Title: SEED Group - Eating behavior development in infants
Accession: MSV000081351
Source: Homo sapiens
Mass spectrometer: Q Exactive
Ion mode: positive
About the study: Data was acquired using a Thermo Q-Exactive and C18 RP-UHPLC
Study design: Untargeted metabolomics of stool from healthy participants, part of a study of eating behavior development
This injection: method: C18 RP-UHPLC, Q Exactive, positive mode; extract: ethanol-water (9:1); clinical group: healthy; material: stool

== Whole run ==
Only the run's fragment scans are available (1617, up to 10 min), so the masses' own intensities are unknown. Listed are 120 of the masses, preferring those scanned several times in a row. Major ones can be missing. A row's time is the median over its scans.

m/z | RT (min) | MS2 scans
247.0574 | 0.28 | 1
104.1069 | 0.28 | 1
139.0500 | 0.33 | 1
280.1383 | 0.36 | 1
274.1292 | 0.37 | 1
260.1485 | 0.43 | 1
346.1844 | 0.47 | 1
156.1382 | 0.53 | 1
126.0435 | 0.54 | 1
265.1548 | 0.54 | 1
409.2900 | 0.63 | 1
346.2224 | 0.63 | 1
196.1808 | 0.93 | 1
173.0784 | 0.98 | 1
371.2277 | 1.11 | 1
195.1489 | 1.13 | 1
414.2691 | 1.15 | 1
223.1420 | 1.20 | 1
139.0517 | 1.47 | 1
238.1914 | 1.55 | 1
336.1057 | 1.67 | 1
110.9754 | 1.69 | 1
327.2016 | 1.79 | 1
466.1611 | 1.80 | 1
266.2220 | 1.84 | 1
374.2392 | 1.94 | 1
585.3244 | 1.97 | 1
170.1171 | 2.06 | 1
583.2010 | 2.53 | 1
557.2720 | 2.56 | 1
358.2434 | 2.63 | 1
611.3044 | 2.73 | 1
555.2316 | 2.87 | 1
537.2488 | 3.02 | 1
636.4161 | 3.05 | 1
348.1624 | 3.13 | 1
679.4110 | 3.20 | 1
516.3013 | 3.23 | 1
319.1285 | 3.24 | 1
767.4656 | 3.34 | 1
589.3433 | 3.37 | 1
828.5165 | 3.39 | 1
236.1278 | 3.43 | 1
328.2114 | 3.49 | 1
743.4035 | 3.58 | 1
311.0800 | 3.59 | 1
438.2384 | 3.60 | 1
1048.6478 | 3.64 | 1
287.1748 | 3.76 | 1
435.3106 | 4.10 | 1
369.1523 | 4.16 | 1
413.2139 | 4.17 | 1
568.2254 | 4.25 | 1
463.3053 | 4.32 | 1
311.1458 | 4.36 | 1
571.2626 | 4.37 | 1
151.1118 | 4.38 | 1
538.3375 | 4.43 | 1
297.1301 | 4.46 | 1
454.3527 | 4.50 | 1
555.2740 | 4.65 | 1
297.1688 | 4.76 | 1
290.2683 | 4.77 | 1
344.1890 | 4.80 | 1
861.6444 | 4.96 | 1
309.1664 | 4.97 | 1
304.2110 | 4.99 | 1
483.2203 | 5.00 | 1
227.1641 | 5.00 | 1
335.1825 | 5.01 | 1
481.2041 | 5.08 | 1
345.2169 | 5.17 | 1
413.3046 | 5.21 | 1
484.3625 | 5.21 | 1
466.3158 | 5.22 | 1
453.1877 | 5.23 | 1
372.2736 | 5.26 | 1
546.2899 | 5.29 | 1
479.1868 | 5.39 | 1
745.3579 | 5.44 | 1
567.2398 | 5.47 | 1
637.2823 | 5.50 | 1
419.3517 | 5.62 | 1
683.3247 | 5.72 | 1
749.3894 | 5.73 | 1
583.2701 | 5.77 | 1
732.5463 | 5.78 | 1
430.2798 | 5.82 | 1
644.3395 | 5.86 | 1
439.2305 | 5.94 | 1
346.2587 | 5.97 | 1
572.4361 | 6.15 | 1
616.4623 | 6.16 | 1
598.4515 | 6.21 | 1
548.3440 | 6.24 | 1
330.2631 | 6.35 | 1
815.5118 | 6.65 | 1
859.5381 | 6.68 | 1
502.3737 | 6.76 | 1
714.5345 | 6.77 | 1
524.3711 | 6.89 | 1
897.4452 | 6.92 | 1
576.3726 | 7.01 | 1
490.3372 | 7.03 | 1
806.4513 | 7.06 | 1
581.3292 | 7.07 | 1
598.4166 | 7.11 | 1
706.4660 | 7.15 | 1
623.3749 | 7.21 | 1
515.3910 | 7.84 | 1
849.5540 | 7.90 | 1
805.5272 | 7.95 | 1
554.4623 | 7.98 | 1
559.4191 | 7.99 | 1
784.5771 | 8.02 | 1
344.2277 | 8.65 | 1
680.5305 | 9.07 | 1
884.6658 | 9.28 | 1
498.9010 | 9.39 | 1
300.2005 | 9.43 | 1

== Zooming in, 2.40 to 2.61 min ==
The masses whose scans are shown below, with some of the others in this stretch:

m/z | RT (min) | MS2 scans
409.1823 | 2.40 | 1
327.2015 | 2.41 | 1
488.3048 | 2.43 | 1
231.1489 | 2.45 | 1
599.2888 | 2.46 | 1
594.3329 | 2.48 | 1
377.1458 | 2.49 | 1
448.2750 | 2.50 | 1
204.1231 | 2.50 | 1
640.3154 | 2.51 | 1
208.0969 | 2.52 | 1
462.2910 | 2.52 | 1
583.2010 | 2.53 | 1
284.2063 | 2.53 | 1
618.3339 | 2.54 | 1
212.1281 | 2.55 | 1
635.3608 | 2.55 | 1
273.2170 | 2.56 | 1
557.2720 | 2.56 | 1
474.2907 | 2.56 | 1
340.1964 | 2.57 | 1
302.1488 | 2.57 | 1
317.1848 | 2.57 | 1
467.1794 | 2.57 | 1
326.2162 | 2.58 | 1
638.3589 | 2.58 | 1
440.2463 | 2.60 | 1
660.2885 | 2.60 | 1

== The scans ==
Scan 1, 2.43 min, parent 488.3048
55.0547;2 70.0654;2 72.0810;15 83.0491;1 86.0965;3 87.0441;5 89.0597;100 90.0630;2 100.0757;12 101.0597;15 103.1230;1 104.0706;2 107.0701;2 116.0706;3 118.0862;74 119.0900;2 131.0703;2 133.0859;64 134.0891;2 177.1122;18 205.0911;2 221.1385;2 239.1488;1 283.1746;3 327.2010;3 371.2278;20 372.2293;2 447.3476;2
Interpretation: Ion formula probably C22H42N5O7+. The call may need more than this one scan.
Fragment ions: 72.0810 = C4H10N+; 87.0441 = C4H7O2+; 89.0597 = C4H9O2+; 100.0757 = C5H10NO+; 101.0597 = C5H9O2+; 118.0862 = C5H12NO2+; 177.1122 = C8H17O4+; 371.2278 = C17H31N4O5+

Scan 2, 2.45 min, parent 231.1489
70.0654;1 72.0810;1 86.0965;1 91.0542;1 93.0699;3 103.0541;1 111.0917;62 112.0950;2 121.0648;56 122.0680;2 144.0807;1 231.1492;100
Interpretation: Ion formula C14H19N2O+; adduct and structure open.
Fragment ions: 93.0699 = C7H9+; 111.0917 = C6H11N2+; 121.0648 = C8H9O+; 231.1492 = C14H19N2O+ (precursor)

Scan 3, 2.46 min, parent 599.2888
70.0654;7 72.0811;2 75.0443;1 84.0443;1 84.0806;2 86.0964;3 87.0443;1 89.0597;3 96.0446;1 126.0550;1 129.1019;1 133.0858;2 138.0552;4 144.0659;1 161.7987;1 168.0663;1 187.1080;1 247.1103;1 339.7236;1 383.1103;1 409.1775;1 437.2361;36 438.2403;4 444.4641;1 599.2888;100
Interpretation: Precursor loses C6H10O5 to 437.2361. Small ions: 138.0552 C7H8NO2+, 89.0597 C4H9O2+, 86.0964 C5H12N+, 72.0811 C4H10N+, 70.0654 C4H8N+. Often a marker: 70.0654 (proline immonium); isomers are possible. Formula: undetermined. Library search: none.

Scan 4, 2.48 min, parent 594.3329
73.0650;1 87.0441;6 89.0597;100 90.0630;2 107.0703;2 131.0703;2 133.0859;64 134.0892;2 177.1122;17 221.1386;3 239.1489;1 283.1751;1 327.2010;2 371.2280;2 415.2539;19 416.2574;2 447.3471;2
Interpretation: Ion C24H52NO15+, likely [M+NH4]+ of C24H48O15; structure open.
Candidates for C24H48O15 [M+NH4]+, with the chance of each: OCCOCCOCCOCCOCCOCCOCCOCCOCCOC1OC(CO)C(O)C(O)C1O (in silico), p=0.21; something else, p=0.79
Fragment ions: 87.0441 = C4H7O2+; 89.0597 = C4H9O2+; 177.1122 = C8H17O4+; 415.2539 = C18H39O10+

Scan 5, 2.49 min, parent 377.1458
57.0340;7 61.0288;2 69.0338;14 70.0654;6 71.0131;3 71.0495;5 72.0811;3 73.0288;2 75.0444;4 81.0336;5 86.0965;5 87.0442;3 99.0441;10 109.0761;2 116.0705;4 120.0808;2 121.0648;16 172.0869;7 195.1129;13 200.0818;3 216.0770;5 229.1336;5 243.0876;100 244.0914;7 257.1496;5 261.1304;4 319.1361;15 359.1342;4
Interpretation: Level 3: C17H20N4O6 | [M+H]+ | Riboflavin or isomer | Cc1cc2nc3c(=O)[nH]c(=O)nc-3n(CC(O)C(O)C(O)CO)c2cc1C.
Fragment ions: 57.0340 = C3H5O+; 61.0288 = C2H5O2+; 69.0338 = C4H5O+; 71.0131 = C3H3O2+; 71.0495 = C4H7O+; 73.0288 = C3H5O2+; 75.0444 = C3H7O2+; 81.0336 = C5H5O+; 99.0441 = C5H7O2+; 172.0869 = C10H10N3+; 200.0818 = C11H10N3O+; 216.0770 = C11H10N3O2+; 243.0876 = C12H11N4O2+; 359.1342 = C17H19N4O5+ (loss of H2O)

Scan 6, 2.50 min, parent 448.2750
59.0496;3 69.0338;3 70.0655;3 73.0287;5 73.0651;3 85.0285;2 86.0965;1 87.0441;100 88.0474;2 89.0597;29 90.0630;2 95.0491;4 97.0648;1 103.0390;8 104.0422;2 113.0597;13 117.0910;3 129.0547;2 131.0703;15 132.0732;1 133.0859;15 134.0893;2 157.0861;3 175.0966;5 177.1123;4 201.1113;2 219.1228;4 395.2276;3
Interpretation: Ion formula probably C18H42NO11+.
Fragment ions: 73.0287 = C3H5O2+; 87.0441 = C4H7O2+; 89.0597 = C4H9O2+; 95.0491 = C6H7O+; 103.0390 = C4H7O3+; 113.0597 = C6H9O2+; 131.0703 = C6H11O3+; 175.0966 = C8H15O4+; 219.1228 = C10H19O5+

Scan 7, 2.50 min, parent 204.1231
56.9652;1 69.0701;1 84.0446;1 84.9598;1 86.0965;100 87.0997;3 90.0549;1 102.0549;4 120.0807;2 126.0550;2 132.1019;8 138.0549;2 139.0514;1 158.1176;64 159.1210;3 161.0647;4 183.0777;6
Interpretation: Ion formula C9H18NO4+; adduct and structure open. Likely class: Carboxylic acids and derivatives.
Fragment ions: 86.0965 = C5H12N+; 102.0549 = C4H8NO2+; 132.1019 = C6H14NO2+ (loss of C3H4O2); 158.1176 = C8H16NO2+ (loss of CH2O2)

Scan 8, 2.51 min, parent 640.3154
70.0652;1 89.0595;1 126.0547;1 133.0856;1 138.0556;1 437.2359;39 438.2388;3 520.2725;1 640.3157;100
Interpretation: Ion C26H51NNaO15+, likely [M+Na]+ of C26H51NO15; structure open. Another ion of the same compound would help confirm this.
Fragment ions: 437.2359 = C18H38NaO10+; 640.3157 = C26H51NNaO15+ (precursor)

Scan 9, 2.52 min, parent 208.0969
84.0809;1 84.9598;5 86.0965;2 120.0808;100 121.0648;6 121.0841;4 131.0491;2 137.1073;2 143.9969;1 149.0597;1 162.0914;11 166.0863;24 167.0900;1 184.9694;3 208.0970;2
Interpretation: Neutral formula C11H13NO3 ([M+H]+); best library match N-acetylphenylalanine, SMILES CC(=O)NC(Cc1ccccc1)C(=O)O.
Fragment ions: 120.0808 = C8H10N+ phenylalanine immonium; 131.0491 = C9H7O+ (loss of C2H7NO2); 149.0597 = C9H9O2+ (loss of C2H5NO); 162.0914 = C10H12NO+ (loss of CH2O2); 166.0863 = C9H12NO2+ (loss of C2H2O); 208.0970 = C11H14NO3+ (precursor)

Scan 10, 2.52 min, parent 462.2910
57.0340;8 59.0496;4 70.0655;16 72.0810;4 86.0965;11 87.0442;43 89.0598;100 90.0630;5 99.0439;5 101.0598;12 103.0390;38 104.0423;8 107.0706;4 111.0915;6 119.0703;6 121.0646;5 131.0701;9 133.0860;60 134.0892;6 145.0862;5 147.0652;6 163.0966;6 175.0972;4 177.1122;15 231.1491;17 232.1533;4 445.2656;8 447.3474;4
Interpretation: Ion C19H44NO11+, likely [M+NH4]+ of C19H40O11; structure open.
Candidates for C19H40O11 [M+NH4]+, with the chance of each: OCCOCCOCCOCCOCCOCCOCCOCCOCC(O)CO (in silico), p=0.08; OCCOCCOCCOCCOCCOCCOCCOCCOCCOCO, p=0.03; something else, p=0.89
Fragment ions: 57.0340 = C3H5O+; 59.0496 = C3H7O+; 87.0442 = C4H7O2+; 89.0598 = C4H9O2+; 99.0439 = C5H7O2+; 101.0598 = C5H9O2+; 103.0390 = C4H7O3+; 107.0706 = C4H11O3+; 119.0703 = C5H11O3+; 121.0646 = C8H9O+; 131.0701 = C6H11O3+; 145.0862 = C7H13O3+; 147.0652 = C6H11O4+; 163.0966 = C7H15O4+; 177.1122 = C8H17O4+; 445.2656 = C19H41O11+ (loss of NH3)

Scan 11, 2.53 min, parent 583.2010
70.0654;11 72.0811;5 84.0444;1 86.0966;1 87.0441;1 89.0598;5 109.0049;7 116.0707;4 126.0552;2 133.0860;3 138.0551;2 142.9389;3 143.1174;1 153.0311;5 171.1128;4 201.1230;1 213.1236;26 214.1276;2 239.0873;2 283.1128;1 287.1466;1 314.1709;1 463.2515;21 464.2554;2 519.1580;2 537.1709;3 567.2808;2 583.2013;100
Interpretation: Ion formula probably C23H36KN4O11+. Another ion of the same compound would help confirm this.
Fragment ions: 70.0654 = C4H8N+; 72.0811 = C4H10N+; 86.0966 = C5H12N+; 89.0598 = C4H9O2+; 109.0049 = C4H6KO+; 116.0707 = C5H10NO2+; 126.0552 = C6H8NO2+; 138.0551 = C7H8NO2+; 153.0311 = C6H10KO2+; 171.1128 = C8H15N2O2+; 201.1230 = C9H17N2O3+; 213.1236 = C10H17N2O3+; 239.0873 = C7H15N2O7+; 287.1466 = C10H24KN4O3+; 314.1709 = C14H24N3O5+; 537.1709 = C22H32KN3O10+•; 583.2013 = C23H36KN4O11+ (precursor)

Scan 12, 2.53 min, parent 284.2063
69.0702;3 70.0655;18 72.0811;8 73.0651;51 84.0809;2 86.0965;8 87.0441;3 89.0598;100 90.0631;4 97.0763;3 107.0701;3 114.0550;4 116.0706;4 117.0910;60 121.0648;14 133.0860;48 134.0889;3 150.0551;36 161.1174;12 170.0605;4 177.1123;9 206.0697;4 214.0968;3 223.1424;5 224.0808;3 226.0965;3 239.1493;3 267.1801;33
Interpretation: [M+NH4]+ of C12H26O6; best candidate, uncertain: 3,6,9,12,15-Pentaoxaheptadecan-1-ol, CCOCCOCCOCCOCCOCCO. Likely class: Organooxygen compounds.
Candidates for C12H26O6 [M+NH4]+, with the chance of each: 3,6,9,12,15-Pentaoxaheptadecan-1-ol, CCOCCOCCOCCOCCOCCO, p=0.59; something else, p=0.41
Fragment ions: 73.0651 = C4H9O+; 89.0598 = C4H9O2+; 117.0910 = C6H13O2+; 121.0648 = C8H9O+; 267.1801 = C12H27O6+ (loss of NH3)

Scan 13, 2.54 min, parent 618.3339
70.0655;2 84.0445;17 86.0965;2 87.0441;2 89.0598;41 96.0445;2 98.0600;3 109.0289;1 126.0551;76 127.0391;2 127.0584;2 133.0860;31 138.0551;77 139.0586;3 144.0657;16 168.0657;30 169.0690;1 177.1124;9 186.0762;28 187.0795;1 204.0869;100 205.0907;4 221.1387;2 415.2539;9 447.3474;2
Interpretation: Comes out with scan 8, and the two masses fit one molecule, C26H51NO15, as [M+Na]+ there and [M+H]+ here. That would make the ion C26H52NO15+.
Candidates for C26H51NO15 [M+H]+, with the chance of each: CC(=O)NC1C(OCCOCCOCCOCCOCCOCCOCCOCCOCCO)OC(CO)C(O)C1O (in silico), p=0.19; something else, p=0.81
Fragment ions: 84.0445 = C4H6NO+; 89.0598 = C4H9O2+; 126.0551 = C6H8NO2+; 138.0551 = C7H8NO2+; 144.0657 = C6H10NO3+; 168.0657 = C8H10NO3+; 177.1124 = C8H17O4+; 186.0762 = C8H12NO4+; 204.0869 = C8H14NO5+; 415.2539 = C18H39O10+

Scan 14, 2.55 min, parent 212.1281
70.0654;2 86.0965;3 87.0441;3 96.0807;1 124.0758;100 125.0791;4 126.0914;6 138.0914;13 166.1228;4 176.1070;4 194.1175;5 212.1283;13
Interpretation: Ion formula C11H18NO3+; adduct and structure open.
Fragment ions: 124.0758 = C7H10NO+ (loss of C4H8O2); 126.0914 = C7H12NO+ (loss of C4H6O2); 138.0914 = C8H12NO+ (loss of C3H6O2); 166.1228 = C10H16NO+ (loss of CH2O2); 194.1175 = C11H16NO2+ (loss of H2O); 212.1283 = C11H18NO3+ (precursor)

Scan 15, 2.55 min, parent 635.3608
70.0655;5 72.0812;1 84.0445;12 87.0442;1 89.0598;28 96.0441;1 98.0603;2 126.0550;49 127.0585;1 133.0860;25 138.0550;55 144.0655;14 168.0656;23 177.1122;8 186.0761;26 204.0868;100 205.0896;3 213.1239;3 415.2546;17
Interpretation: Comes out with scan 8, and the two masses fit one molecule, C26H51NO15, as [M+Na]+ there and [M+NH4]+ here. So this ion is probably C26H55N2O15+.
Candidates for C26H51NO15 [M+NH4]+, with the chance of each: CC(=O)NC1C(OCCOCCOCCOCCOCCOCCOCCOCCOCCO)OC(CO)C(O)C1O (in silico), p=0.17; something else, p=0.83
Fragment ions: 70.0655 = C4H8N+; 84.0445 = C4H6NO+; 89.0598 = C4H9O2+; 126.0550 = C6H8NO2+; 138.0550 = C7H8NO2+; 144.0655 = C6H10NO3+; 168.0656 = C8H10NO3+; 177.1122 = C8H17O4+; 186.0761 = C8H12NO4+; 204.0868 = C8H14NO5+; 415.2546 = C18H39O10+

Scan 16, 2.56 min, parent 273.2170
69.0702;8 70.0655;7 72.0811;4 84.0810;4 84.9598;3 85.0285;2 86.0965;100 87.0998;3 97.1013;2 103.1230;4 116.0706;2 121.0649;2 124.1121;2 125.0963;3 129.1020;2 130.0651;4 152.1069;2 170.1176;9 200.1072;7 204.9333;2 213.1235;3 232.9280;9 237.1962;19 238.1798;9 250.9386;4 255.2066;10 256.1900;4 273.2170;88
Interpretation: Ion C14H29N2O3+, likely [M+H]+ of C14H28N2O3; structure open.
Candidates for C14H28N2O3 [M+H]+, with the chance of each: NCCCCCNC(=O)CCCCCCCC(=O)O (in silico), p=0.20; something else, p=0.80
Fragment ions: 69.0702 = C5H9+; 70.0655 = C4H8N+; 84.0810 = C5H10N+; 86.0965 = C5H12N+; 103.1230 = C5H15N2+; 130.0651 = C9H8N+; 170.1176 = C9H16NO2+; 237.1962 = C14H25N2O+ (loss of 2 H2O); 238.1798 = C14H24NO2+ (loss of H2O + NH3); 255.2066 = C14H27N2O2+ (loss of H2O); 273.2170 = C14H29N2O3+ (precursor)

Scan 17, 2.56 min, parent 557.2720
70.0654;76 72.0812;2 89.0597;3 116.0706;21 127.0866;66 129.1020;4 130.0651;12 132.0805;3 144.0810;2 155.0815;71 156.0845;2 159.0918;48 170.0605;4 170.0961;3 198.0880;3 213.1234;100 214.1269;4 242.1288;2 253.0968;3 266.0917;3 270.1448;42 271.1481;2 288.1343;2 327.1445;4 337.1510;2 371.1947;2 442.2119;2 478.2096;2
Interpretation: Ion C27H37N6O7+, likely [M+H]+ of C27H36N6O7; structure open. Likely class: Polypeptides.
Candidates for C27H36N6O7 [M+H]+, with the chance of each: CC(O)C(NC(=O)C(N)Cc1c[nH]c2ccccc12)C(=O)NCC(=O)N1CCCC1C(=O)N1CCCC1C(=O)O (in silico), p=0.22; something else, p=0.78
Fragment ions: 70.0654 = C4H8N+; 116.0706 = C5H10NO2+; 127.0866 = C6H11N2O+; 130.0651 = C9H8N+; 155.0815 = C7H11N2O2+; 159.0918 = C10H11N2+; 213.1234 = C10H17N2O3+; 270.1448 = C12H20N3O4+

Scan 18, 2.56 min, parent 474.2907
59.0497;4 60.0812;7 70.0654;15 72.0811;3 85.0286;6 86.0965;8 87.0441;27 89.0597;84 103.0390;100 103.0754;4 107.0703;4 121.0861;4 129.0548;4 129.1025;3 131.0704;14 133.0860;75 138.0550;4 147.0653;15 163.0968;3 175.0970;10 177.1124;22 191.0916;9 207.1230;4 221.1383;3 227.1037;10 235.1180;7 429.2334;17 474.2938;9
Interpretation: Ion C20H44NO11+, likely [M+NH4]+ of C20H40O11; structure open.
Candidates for C20H40O11 [M+NH4]+, with the chance of each: CCOC(=O)COCCOCCOCCOCCOCCOCCOCCOCCO (in silico), p=0.19; something else, p=0.81
Fragment ions: 85.0286 = C4H5O2+; 87.0441 = C4H7O2+; 89.0597 = C4H9O2+; 103.0390 = C4H7O3+; 107.0703 = C4H11O3+; 121.0861 = C5H13O3+; 131.0704 = C6H11O3+; 147.0653 = C6H11O4+; 175.0970 = C8H15O4+; 177.1124 = C8H17O4+; 191.0916 = C8H15O5+; 207.1230 = C9H19O5+; 235.1180 = C10H19O6+; 429.2334 = C18H37O11+ (loss of C2H7N); 474.2938 = C20H44NO11+ (precursor)

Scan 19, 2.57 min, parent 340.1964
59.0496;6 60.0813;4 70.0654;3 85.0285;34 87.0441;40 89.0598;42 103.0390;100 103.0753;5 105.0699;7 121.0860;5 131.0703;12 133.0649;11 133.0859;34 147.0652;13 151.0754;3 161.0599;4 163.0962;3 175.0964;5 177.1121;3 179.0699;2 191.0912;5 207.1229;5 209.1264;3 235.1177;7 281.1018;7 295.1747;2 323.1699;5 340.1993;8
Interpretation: [M+NH4]+ of C14H26O8; best candidate, uncertain: 1,4,7,10,13,16,19-heptaoxacyclohenicosan-2-one, O=C1COCCOCCOCCOCCOCCOCCO1.
Candidates for C14H26O8 [M+NH4]+, with the chance of each: 1,4,7,10,13,16,19-heptaoxacyclohenicosan-2-one, O=C1COCCOCCOCCOCCOCCOCCO1, p=0.62; something else, p=0.38
Fragment ions: 59.0496 = C3H7O+; 85.0285 = C4H5O2+; 87.0441 = C4H7O2+; 89.0598 = C4H9O2+; 103.0390 = C4H7O3+; 103.0753 = C5H11O2+; 105.0699 = C8H9+; 121.0860 = C5H13O3+; 131.0703 = C6H11O3+; 133.0649 = C9H9O+; 147.0652 = C6H11O4+; 175.0964 = C8H15O4+; 191.0912 = C8H15O5+; 207.1229 = C9H19O5+; 235.1177 = C10H19O6+; 323.1699 = C14H27O8+ (loss of NH3); 340.1993 = C14H30NO8+ (precursor)

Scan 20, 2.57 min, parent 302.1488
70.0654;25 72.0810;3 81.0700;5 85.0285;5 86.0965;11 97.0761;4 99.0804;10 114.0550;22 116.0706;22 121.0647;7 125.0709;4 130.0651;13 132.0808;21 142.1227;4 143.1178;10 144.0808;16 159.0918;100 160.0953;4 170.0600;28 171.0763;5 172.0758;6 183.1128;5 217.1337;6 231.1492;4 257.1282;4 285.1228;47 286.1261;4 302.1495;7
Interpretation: Formula C16H19N3O3, ion [M+H]+. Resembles trp-pro (NC(Cc1c[nH]c2ccccc12)C(=O)N1CCCC1C(=O)O) but not peak for peak; possibly an isomer.
Fragment ions: 132.0808 = C9H10N+; 144.0808 = C10H10N+; 159.0918 = C10H11N2+; 170.0600 = C11H8NO+; 257.1282 = C15H17N2O2+ (loss of CH3NO); 285.1228 = C16H17N2O3+ (loss of NH3); 302.1495 = C16H20N3O3+ (precursor)

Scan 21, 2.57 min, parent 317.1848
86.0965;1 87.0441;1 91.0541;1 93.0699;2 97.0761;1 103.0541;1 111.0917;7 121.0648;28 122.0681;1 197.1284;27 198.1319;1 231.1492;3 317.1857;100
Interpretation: Ion formula probably C18H25N2O3+.
Fragment ions: 87.0441 = C4H7O2+; 93.0699 = C7H9+; 111.0917 = C6H11N2+; 121.0648 = C8H9O+; 197.1284 = C10H17N2O2+; 231.1492 = C14H19N2O+ (loss of C4H6O2); 317.1857 = C18H25N2O3+ (precursor)

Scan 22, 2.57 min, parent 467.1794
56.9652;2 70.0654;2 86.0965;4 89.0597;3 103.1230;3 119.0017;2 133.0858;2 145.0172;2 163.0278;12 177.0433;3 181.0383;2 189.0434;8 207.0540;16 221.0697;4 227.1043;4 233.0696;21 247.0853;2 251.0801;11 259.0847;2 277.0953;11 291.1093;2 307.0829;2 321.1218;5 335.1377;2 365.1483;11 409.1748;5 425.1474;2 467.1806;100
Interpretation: Ion formula probably C23H28N2NaO7+. Another ion of the same compound would help confirm this.
Fragment ions: 70.0654 = C4H8N+; 86.0965 = C5H12N+; 89.0597 = C4H9O2+; 103.1230 = C5H15N2+; 227.1043 = C13H16NaO2+; 233.0696 = C13H10N2NaO+; 247.0853 = C14H12N2NaO+; 251.0801 = C13H12N2NaO2+; 259.0847 = C15H12N2NaO+; 277.0953 = C15H14N2NaO2+; 291.1093 = C16H16N2NaO2+; 321.1218 = C17H18N2NaO3+; 335.1377 = C18H20N2NaO3+; 467.1806 = C23H28N2NaO7+ (precursor)

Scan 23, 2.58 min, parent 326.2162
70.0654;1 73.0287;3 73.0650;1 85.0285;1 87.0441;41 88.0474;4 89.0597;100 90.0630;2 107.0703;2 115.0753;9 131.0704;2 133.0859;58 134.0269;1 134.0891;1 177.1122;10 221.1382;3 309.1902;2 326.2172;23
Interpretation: Ion C14H32NO7+, likely [M+NH4]+ of C14H28O7; structure open.
Candidates, with the chance of each: 21-Crown-7, C1COCCOCCOCCOCCOCCOCCO1 as [M+NH4]+, p=0.45; C=COCCOCCOCCOCCOCCOCCO as [M+NH4]+, p=0.12; 2-methyl-1,3,6,9,12,15,18-heptaoxacycloicosane, CC1OCCOCCOCCOCCOCCOCCO1 as [M+NH4]+, p=0.07; NCCOCCOCCOCCOCCOCCOCCO as [M+H]+, p=0.03; something else, p=0.33
Fragment ions: 87.0441 = C4H7O2+; 89.0597 = C4H9O2+; 115.0753 = C6H11O2+; 177.1122 = C8H17O4+; 326.2172 = C14H32NO7+ (precursor)

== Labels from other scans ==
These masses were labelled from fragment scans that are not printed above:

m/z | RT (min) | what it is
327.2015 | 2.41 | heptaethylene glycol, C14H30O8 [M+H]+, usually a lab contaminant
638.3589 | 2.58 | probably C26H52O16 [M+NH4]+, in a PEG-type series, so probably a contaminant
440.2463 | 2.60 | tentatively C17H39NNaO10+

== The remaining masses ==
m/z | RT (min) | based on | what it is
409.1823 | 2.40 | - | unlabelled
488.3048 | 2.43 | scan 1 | tentatively C22H42N5O7+
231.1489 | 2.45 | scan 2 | C14H19N2O+
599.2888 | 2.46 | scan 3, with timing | probably [M+Na]+ of the molecule that gives 594.3329 (C24H48O15), in a PEG-type series, so probably a contaminant
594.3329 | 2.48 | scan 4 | probably C24H48O15 [M+NH4]+, in a PEG-type series, so probably a contaminant
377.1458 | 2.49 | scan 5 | tentatively Riboflavin or an isomer, C17H20N4O6 [M+H]+
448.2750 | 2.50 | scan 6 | tentatively C18H42NO11+
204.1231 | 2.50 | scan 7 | C9H18NO4+
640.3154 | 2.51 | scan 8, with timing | probably [M+Na]+ of the molecule that gives 618.3339 (C26H51NO15)
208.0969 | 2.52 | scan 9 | putatively N-acetylphenylalanine, C11H13NO3 [M+H]+
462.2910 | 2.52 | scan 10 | probably C19H40O11 [M+NH4]+
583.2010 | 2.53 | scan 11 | tentatively C23H36KN4O11+
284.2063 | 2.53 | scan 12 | tentatively 3,6,9,12,15-Pentaoxaheptadecan-1-ol, C12H26O6 [M+NH4]+, usually a lab contaminant
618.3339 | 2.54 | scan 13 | probably C26H51NO15 [M+H]+
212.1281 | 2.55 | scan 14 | C11H18NO3+
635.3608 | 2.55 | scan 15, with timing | probably [M+NH4]+ of the molecule that gives 618.3339 (C26H51NO15)
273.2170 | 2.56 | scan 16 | probably C14H28N2O3 [M+H]+
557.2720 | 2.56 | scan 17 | probably C27H36N6O7 [M+H]+
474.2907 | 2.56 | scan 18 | probably C20H40O11 [M+NH4]+
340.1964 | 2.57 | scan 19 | tentatively 1,4,7,10,13,16,19-heptaoxacyclohenicosan-2-one, C14H26O8 [M+NH4]+, usually a lab contaminant
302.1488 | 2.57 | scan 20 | tentatively trp-pro or an isomer, C16H19N3O3 [M+H]+
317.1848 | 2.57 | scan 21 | tentatively C18H25N2O3+
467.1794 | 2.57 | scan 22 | tentatively C23H28N2NaO7+
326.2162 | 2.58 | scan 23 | probably C14H28O7 [M+NH4]+
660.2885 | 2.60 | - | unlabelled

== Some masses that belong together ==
- At 2.48 min, 2 masses probably come from one molecule, C24H48O15, in a PEG-type series, so probably a contaminant: 594.3329 [M+NH4]+ and 599.2888 [M+Na]+.
- At 2.54 min, 3 masses probably come from one molecule, C26H51NO15: 618.3339 [M+H]+, 640.3154 [M+Na]+ and 635.3608 [M+NH4]+.